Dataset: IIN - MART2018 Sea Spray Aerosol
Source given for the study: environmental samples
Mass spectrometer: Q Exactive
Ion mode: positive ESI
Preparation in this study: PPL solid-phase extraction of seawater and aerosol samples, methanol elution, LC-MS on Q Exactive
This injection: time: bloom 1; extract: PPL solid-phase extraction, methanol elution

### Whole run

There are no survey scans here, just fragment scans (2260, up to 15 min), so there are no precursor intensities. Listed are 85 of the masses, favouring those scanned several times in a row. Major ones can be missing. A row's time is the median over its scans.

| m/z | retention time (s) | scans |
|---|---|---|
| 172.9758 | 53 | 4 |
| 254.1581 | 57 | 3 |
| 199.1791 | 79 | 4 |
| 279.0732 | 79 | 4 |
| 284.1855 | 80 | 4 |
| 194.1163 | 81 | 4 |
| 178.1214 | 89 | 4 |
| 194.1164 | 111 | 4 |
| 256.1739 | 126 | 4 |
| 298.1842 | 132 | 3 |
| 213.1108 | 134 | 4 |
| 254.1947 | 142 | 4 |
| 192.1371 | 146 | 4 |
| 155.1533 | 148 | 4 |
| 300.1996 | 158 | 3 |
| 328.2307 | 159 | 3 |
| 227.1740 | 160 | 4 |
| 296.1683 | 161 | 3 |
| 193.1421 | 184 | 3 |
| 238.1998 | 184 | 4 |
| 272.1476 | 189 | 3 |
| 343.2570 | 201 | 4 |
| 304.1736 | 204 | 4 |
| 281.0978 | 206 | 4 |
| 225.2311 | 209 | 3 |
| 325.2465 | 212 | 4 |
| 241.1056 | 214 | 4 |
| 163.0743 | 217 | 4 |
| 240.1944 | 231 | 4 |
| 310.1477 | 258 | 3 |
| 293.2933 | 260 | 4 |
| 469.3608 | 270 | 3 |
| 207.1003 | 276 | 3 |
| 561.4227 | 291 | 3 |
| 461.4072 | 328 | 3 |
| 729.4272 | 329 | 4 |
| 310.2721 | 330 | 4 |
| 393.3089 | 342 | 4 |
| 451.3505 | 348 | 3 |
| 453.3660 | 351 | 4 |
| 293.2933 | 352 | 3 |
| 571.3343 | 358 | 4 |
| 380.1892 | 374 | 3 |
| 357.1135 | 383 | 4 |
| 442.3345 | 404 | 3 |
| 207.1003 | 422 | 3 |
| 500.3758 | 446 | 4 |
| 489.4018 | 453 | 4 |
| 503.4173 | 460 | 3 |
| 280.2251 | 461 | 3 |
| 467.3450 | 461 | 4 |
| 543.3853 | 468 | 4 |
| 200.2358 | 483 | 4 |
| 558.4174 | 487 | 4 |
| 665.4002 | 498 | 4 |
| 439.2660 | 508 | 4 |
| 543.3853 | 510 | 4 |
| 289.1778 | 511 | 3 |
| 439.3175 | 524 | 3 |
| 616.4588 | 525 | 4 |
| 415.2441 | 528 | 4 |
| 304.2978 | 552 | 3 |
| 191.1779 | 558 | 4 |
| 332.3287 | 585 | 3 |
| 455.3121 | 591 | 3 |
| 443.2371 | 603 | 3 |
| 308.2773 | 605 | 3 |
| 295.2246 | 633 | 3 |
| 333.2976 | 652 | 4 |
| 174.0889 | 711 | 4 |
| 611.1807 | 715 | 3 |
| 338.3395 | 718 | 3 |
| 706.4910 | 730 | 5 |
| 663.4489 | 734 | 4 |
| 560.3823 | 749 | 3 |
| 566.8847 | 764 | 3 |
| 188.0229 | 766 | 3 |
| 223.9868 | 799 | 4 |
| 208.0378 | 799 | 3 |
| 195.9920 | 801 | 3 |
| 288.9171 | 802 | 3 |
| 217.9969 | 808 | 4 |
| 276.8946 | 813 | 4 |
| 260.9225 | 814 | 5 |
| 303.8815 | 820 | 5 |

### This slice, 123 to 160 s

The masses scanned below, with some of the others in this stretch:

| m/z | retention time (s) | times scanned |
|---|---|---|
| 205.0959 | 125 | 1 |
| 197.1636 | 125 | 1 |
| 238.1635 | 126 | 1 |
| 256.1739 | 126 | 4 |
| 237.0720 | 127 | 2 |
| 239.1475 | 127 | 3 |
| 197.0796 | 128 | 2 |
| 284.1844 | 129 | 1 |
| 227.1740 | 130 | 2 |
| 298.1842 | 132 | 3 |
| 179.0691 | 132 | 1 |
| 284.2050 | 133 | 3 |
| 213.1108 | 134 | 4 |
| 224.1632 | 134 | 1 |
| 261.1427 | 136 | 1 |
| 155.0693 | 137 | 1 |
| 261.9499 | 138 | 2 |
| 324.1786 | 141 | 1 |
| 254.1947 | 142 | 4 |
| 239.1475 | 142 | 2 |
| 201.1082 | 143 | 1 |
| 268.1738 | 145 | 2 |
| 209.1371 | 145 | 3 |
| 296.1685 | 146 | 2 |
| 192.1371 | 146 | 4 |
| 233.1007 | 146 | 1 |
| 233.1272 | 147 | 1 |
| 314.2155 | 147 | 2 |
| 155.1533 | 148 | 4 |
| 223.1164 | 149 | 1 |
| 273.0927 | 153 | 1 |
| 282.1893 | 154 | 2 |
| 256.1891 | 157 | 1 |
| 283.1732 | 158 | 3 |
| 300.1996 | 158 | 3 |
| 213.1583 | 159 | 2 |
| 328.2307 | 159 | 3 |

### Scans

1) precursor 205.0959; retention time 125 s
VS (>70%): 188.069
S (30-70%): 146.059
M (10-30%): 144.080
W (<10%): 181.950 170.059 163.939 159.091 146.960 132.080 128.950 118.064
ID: [M+H]+, C11H12N2O2, NC(Cc1c[nH]c2ccccc12)C(=O)O, Tryptophan [level 2] Could also be O=C(O)CNCc1c[nH]c2ccccc12.
Peak assignments: 188.069: C11H10NO2+; 170.059: C11H8NO+; 159.091: C10H11N2+; 146.059: C9H8NO+; 144.080: C10H10N+; 132.080: C9H10N+; 118.064: C8H8N+

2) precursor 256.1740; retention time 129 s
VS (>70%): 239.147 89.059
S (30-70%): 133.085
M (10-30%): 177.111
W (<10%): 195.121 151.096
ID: C10H22O6, seen as [M+NH4]+; assigned to pentaethylene glycol, OCCOCCOCCOCCOCCO. Estimated probability 0.91. Class: Organooxygen compounds.
Peak assignments: 239.147: C10H23O6+; 195.121: C8H19O5+ (piece *OCCOCCOCCOCCO); 177.111: C8H17O4+ (piece *CCOCCOCCOCCO); 151.096: C6H15O4+ (piece *OCCOCCOCCO); 133.085: C6H13O3+ (piece *CCOCCOCCO); 89.059: C4H9O2+ (piece *CCOCCO)
Structure candidates for C10H22O6 [M+NH4]+, most likely first: pentaethylene glycol, OCCOCCOCCOCCOCCO, p=0.91; not listed, p=0.09

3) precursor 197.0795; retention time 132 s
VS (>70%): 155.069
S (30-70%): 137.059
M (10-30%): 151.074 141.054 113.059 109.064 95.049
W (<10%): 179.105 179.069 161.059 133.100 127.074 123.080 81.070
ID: Ion C10H13O4+, likely [M+H]+ of C10H12O4; structure open. Estimated probability 0.72.
Peak assignments: 179.069: C10H11O3+; 161.059: C10H9O2+; 155.069: C8H11O3+; 151.074: C9H11O2+; 141.054: C7H9O3+; 137.059: C8H9O2+; 113.059: C6H9O2+; 109.064: C7H9O+; 95.049: C6H7O+

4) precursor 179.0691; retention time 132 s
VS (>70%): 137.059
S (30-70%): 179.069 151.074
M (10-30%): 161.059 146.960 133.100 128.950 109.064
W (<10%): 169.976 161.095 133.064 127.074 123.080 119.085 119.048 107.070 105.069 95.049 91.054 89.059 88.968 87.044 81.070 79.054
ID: Elutes with scan 3, and the two masses fit one molecule, C10H12O4, as [M+H]+ there and [M+H-H2O]+ here. The ion is then C10H11O3+.
Peak assignments: 179.069: C10H11O3+ precursor; 161.059: C10H9O2+; 151.074: C9H11O2+; 137.059: C8H9O2+; 133.064: C9H9O+; 123.080: C8H11O+; 109.064: C7H9O+; 105.069: C8H9+; 95.049: C6H7O+; 91.054: C7H7+; 87.044: C4H7O2+; 81.070: C6H9+

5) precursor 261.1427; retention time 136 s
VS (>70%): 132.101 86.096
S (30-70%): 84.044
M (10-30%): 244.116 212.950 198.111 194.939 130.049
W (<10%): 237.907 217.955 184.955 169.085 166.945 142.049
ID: Putatively gamma-Glutamylleucine (C11H20N2O5, [M+H]+): CC(C)CC(NC(=O)CCC(N)C(=O)O)C(=O)O Regioisomers cannot be ruled out by MS2.
Peak assignments: 244.116: C11H18NO5+; 198.111: C10H16NO3+; 169.085: C9H13O3+; 142.049: C6H8NO3+; 132.101: C6H14NO2+; 130.049: C5H8NO3+; 86.096: C5H12N+; 84.044: C4H6NO+

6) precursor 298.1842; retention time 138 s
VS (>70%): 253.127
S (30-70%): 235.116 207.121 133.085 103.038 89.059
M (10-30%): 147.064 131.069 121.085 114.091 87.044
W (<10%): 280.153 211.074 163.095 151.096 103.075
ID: Ion C12H28NO7+, likely [M+NH4]+ of C12H24O7; structure open. Estimated probability 0.97. Class: Carboxylic acids and derivatives.
Peak assignments: 253.127: C10H21O7+; 235.116: C10H19O6+; 207.121: C9H19O5+; 151.096: C6H15O4+; 147.064: C6H11O4+; 133.085: C6H13O3+; 131.069: C6H11O3+; 121.085: C5H13O3+; 103.075: C5H11O2+; 103.038: C4H7O3+; 89.059: C4H9O2+; 87.044: C4H7O2+
Structure candidates for C12H24O7 [M+NH4]+, most likely first: CCOC(=O)COCCOCCOCCOCCO, p=0.48; not listed, p=0.52

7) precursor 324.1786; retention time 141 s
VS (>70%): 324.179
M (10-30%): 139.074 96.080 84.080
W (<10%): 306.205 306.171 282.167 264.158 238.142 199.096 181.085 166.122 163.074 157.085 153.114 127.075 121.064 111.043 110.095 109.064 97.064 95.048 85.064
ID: Ion formula probably C17H26NO5+. Estimated probability 0.77.
Peak assignments: 324.179: C17H26NO5+ precursor; 282.167: C15H24NO4+; 264.158: C15H22NO3+; 238.142: C13H20NO3+; 199.096: C10H15O4+; 181.085: C10H13O3+; 166.122: C10H16NO+; 163.074: C10H11O2+; 157.085: C8H13O3+; 139.074: C8H11O2+; 127.075: C7H11O2+; 109.064: C7H9O+; 97.064: C6H9O+; 96.080: C6H10N+; 95.048: C6H7O+; 85.064: C5H9O+; 84.080: C5H10N+

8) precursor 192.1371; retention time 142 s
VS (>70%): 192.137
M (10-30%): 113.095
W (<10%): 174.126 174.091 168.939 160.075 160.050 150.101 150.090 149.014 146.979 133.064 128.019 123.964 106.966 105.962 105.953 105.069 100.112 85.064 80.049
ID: The ion is C12H18NO+. Estimated probability 0.93.
Peak assignments: 192.137: C12H18NO+ precursor; 174.126: C12H16N+; 133.064: C9H9O+; 113.095: C7H13O+; 100.112: C6H14N+; 85.064: C5H9O+; 80.049: C5H6N+

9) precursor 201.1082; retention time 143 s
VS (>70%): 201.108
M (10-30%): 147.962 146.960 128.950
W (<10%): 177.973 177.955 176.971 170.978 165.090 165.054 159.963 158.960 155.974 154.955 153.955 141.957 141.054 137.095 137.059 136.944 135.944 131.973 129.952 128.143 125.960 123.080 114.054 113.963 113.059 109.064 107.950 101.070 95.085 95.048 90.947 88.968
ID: Fragments with one fitting formula: 141.054 C7H9O3+.

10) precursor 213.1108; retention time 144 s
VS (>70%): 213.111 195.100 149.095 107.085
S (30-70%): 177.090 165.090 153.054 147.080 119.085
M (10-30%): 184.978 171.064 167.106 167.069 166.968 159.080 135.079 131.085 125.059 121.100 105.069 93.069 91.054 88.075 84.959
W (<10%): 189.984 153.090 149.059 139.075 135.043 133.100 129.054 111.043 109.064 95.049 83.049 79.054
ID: The ion is C11H17O4+. Estimated probability 1.00.
Peak assignments: 213.111: C11H17O4+ precursor; 195.100: C11H15O3+; 177.090: C11H13O2+; 171.064: C8H11O4+; 167.106: C10H15O2+; 167.069: C9H11O3+; 165.090: C10H13O2+; 159.080: C11H11O+; 153.090: C9H13O2+; 153.054: C8H9O3+; 149.095: C10H13O+; 149.059: C9H9O2+; 147.080: C10H11O+; 139.075: C8H11O2+; 135.079: C9H11O+; 135.043: C8H7O2+; 133.100: C10H13+; 131.085: C10H11+; 129.054: C6H9O3+; 125.059: C7H9O2+; 121.100: C9H13+; 119.085: C9H11+; 111.043: C6H7O2+; 109.064: C7H9O+; 107.085: C8H11+; 105.069: C8H9+; 95.049: C6H7O+; 93.069: C7H9+; 91.054: C7H7+; 83.049: C5H7O+; 79.054: C6H7+

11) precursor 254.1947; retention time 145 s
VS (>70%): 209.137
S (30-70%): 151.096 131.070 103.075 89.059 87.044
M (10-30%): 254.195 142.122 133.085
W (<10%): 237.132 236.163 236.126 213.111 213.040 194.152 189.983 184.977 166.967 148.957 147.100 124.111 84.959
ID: Ion formula probably C11H28NO5+. Estimated probability 0.69.
Peak assignments: 254.195: C11H28NO5+ precursor; 209.137: C9H21O5+; 151.096: C6H15O4+; 133.085: C6H13O3+; 131.070: C6H11O3+; 103.075: C5H11O2+; 89.059: C4H9O2+; 87.044: C4H7O2+

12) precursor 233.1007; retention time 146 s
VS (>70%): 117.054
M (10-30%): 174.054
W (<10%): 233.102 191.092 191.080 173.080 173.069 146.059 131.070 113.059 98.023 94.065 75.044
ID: The ion is C10H17O6+. Estimated probability 1.00.
Peak assignments: 233.102: C10H17O6+ precursor; 173.080: C8H13O4+; 117.054: C5H9O3+; 113.059: C6H9O2+; 75.044: C3H7O2+

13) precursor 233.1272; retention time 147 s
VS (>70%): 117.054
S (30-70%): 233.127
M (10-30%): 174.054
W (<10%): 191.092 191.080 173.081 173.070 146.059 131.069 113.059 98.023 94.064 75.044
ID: Precursor loses C3H9N to 174.054. Fragments with one fitting formula: 113.059 C6H9O2+, 98.023 C4H4NO2+, 75.044 C3H7O2+.

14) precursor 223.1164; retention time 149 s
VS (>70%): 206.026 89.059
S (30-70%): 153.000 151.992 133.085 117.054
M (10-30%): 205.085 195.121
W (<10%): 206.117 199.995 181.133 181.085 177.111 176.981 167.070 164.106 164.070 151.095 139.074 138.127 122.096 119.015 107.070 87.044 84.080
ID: Ion C9H19O6+, likely [M+H]+ of C9H18O6; structure open. Estimated probability 0.98.
Peak assignments: 195.121: C8H19O5+; 177.111: C8H17O4+; 151.095: C6H15O4+; 139.074: C8H11O2+; 133.085: C6H13O3+; 117.054: C5H9O3+; 107.070: C4H11O3+; 89.059: C4H9O2+; 87.044: C4H7O2+
Structure candidates for C9H18O6 [M+H]+, most likely first: 2-[2-[2-(2-hydroxyethoxy)ethoxy]ethoxy]ethyl formate, O=COCCOCCOCCOCCO, p=0.20; not listed, p=0.80

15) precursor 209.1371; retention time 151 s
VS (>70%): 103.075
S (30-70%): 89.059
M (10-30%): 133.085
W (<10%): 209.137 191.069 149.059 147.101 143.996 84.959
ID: Likely COCCOCCOCCOCCO (C9H20O5, [M+H]+). Estimated probability 0.82. Class: Organooxygen compounds.
Peak assignments: 209.137: C9H21O5+ precursor; 147.101: C7H15O3+ (piece *CCOCCOCCOC); 133.085: C6H13O3+; 103.075: C5H11O2+ (piece *CCOCCOC); 89.059: C4H9O2+
Structure candidates for C9H20O5 [M+H]+, most likely first: COCCOCCOCCOCCO, p=0.82; not listed, p=0.18

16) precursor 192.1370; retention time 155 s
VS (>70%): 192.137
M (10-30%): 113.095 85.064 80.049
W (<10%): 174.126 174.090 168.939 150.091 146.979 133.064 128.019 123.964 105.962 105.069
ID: The ion is C12H18NO+. Estimated probability 0.93.
Peak assignments: 192.137: C12H18NO+ precursor; 174.126: C12H16N+; 150.091: C9H12NO+; 133.064: C9H9O+; 113.095: C7H13O+; 85.064: C5H9O+; 80.049: C5H6N+

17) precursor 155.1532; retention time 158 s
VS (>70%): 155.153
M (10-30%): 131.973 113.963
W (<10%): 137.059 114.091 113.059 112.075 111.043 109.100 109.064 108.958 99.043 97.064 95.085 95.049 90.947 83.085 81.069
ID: Fragments with one fitting formula: 109.100 C8H13+, 83.085 C6H11+, 81.069 C6H9+.

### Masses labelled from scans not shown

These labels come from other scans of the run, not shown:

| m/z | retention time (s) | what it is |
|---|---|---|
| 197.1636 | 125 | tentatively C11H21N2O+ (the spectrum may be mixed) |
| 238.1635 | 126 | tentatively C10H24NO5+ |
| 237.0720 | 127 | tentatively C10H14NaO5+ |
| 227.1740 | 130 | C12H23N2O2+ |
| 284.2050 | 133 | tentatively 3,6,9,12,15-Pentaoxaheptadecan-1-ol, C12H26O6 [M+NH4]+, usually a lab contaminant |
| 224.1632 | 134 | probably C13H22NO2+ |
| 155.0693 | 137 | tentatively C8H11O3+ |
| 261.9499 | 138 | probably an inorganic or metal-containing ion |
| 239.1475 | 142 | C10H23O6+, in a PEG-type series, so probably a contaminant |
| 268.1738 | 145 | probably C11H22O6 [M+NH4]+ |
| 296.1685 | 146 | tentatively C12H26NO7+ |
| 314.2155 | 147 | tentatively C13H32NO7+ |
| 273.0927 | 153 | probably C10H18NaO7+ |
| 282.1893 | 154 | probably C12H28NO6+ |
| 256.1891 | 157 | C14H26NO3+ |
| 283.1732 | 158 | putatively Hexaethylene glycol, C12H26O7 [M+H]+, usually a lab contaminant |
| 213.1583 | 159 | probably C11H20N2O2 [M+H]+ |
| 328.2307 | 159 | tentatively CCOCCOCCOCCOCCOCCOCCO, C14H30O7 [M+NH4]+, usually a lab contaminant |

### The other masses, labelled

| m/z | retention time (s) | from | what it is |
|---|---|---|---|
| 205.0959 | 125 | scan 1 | putatively Tryptophan or an isomer, C11H12N2O2 [M+H]+ |
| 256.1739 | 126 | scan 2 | pentaethylene glycol, C10H22O6 [M+NH4]+, usually a lab contaminant |
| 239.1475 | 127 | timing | probably [M+H]+ of the molecule that gives 256.1739 (pentaethylene glycol), usually a lab contaminant |
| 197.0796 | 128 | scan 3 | probably C10H12O4 [M+H]+ |
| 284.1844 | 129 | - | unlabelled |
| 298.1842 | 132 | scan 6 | probably C12H24O7 [M+NH4]+ |
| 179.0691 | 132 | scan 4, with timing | probably [M+H-H2O]+ of the molecule that gives 197.0796 (C10H12O4) |
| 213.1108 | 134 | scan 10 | C11H17O4+ |
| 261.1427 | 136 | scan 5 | putatively gamma-Glutamylleucine or an isomer, C11H20N2O5 [M+H]+ |
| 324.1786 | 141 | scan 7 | tentatively C17H26NO5+ |
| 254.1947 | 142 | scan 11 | tentatively C11H28NO5+ |
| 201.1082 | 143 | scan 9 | unlabelled |
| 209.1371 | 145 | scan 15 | likely COCCOCCOCCOCCO, C9H20O5 [M+H]+, usually a lab contaminant |
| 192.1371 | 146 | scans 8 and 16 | C12H18NO+ |
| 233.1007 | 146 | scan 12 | C10H17O6+ |
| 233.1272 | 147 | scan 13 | unlabelled |
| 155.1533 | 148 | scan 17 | unlabelled |
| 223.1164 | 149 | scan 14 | probably C9H18O6 [M+H]+ |
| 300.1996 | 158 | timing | probably [M+NH4]+ of the molecule that gives 283.1732 (putatively Hexaethylene glycol), usually a lab contaminant |

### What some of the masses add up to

- At 126 s, 2 masses probably come from one molecule, pentaethylene glycol (C10H22O6), usually a lab contaminant: 256.1739 [M+NH4]+ and 239.1475 [M+H]+.
- At 128 s, 2 masses probably come from one molecule, C10H12O4: 197.0796 [M+H]+ and 179.0691 [M+H-H2O]+.
- At 158 s, 2 masses probably come from one molecule, putatively Hexaethylene glycol (C12H26O7), usually a lab contaminant: 283.1732 [M+H]+ and 300.1996 [M+NH4]+.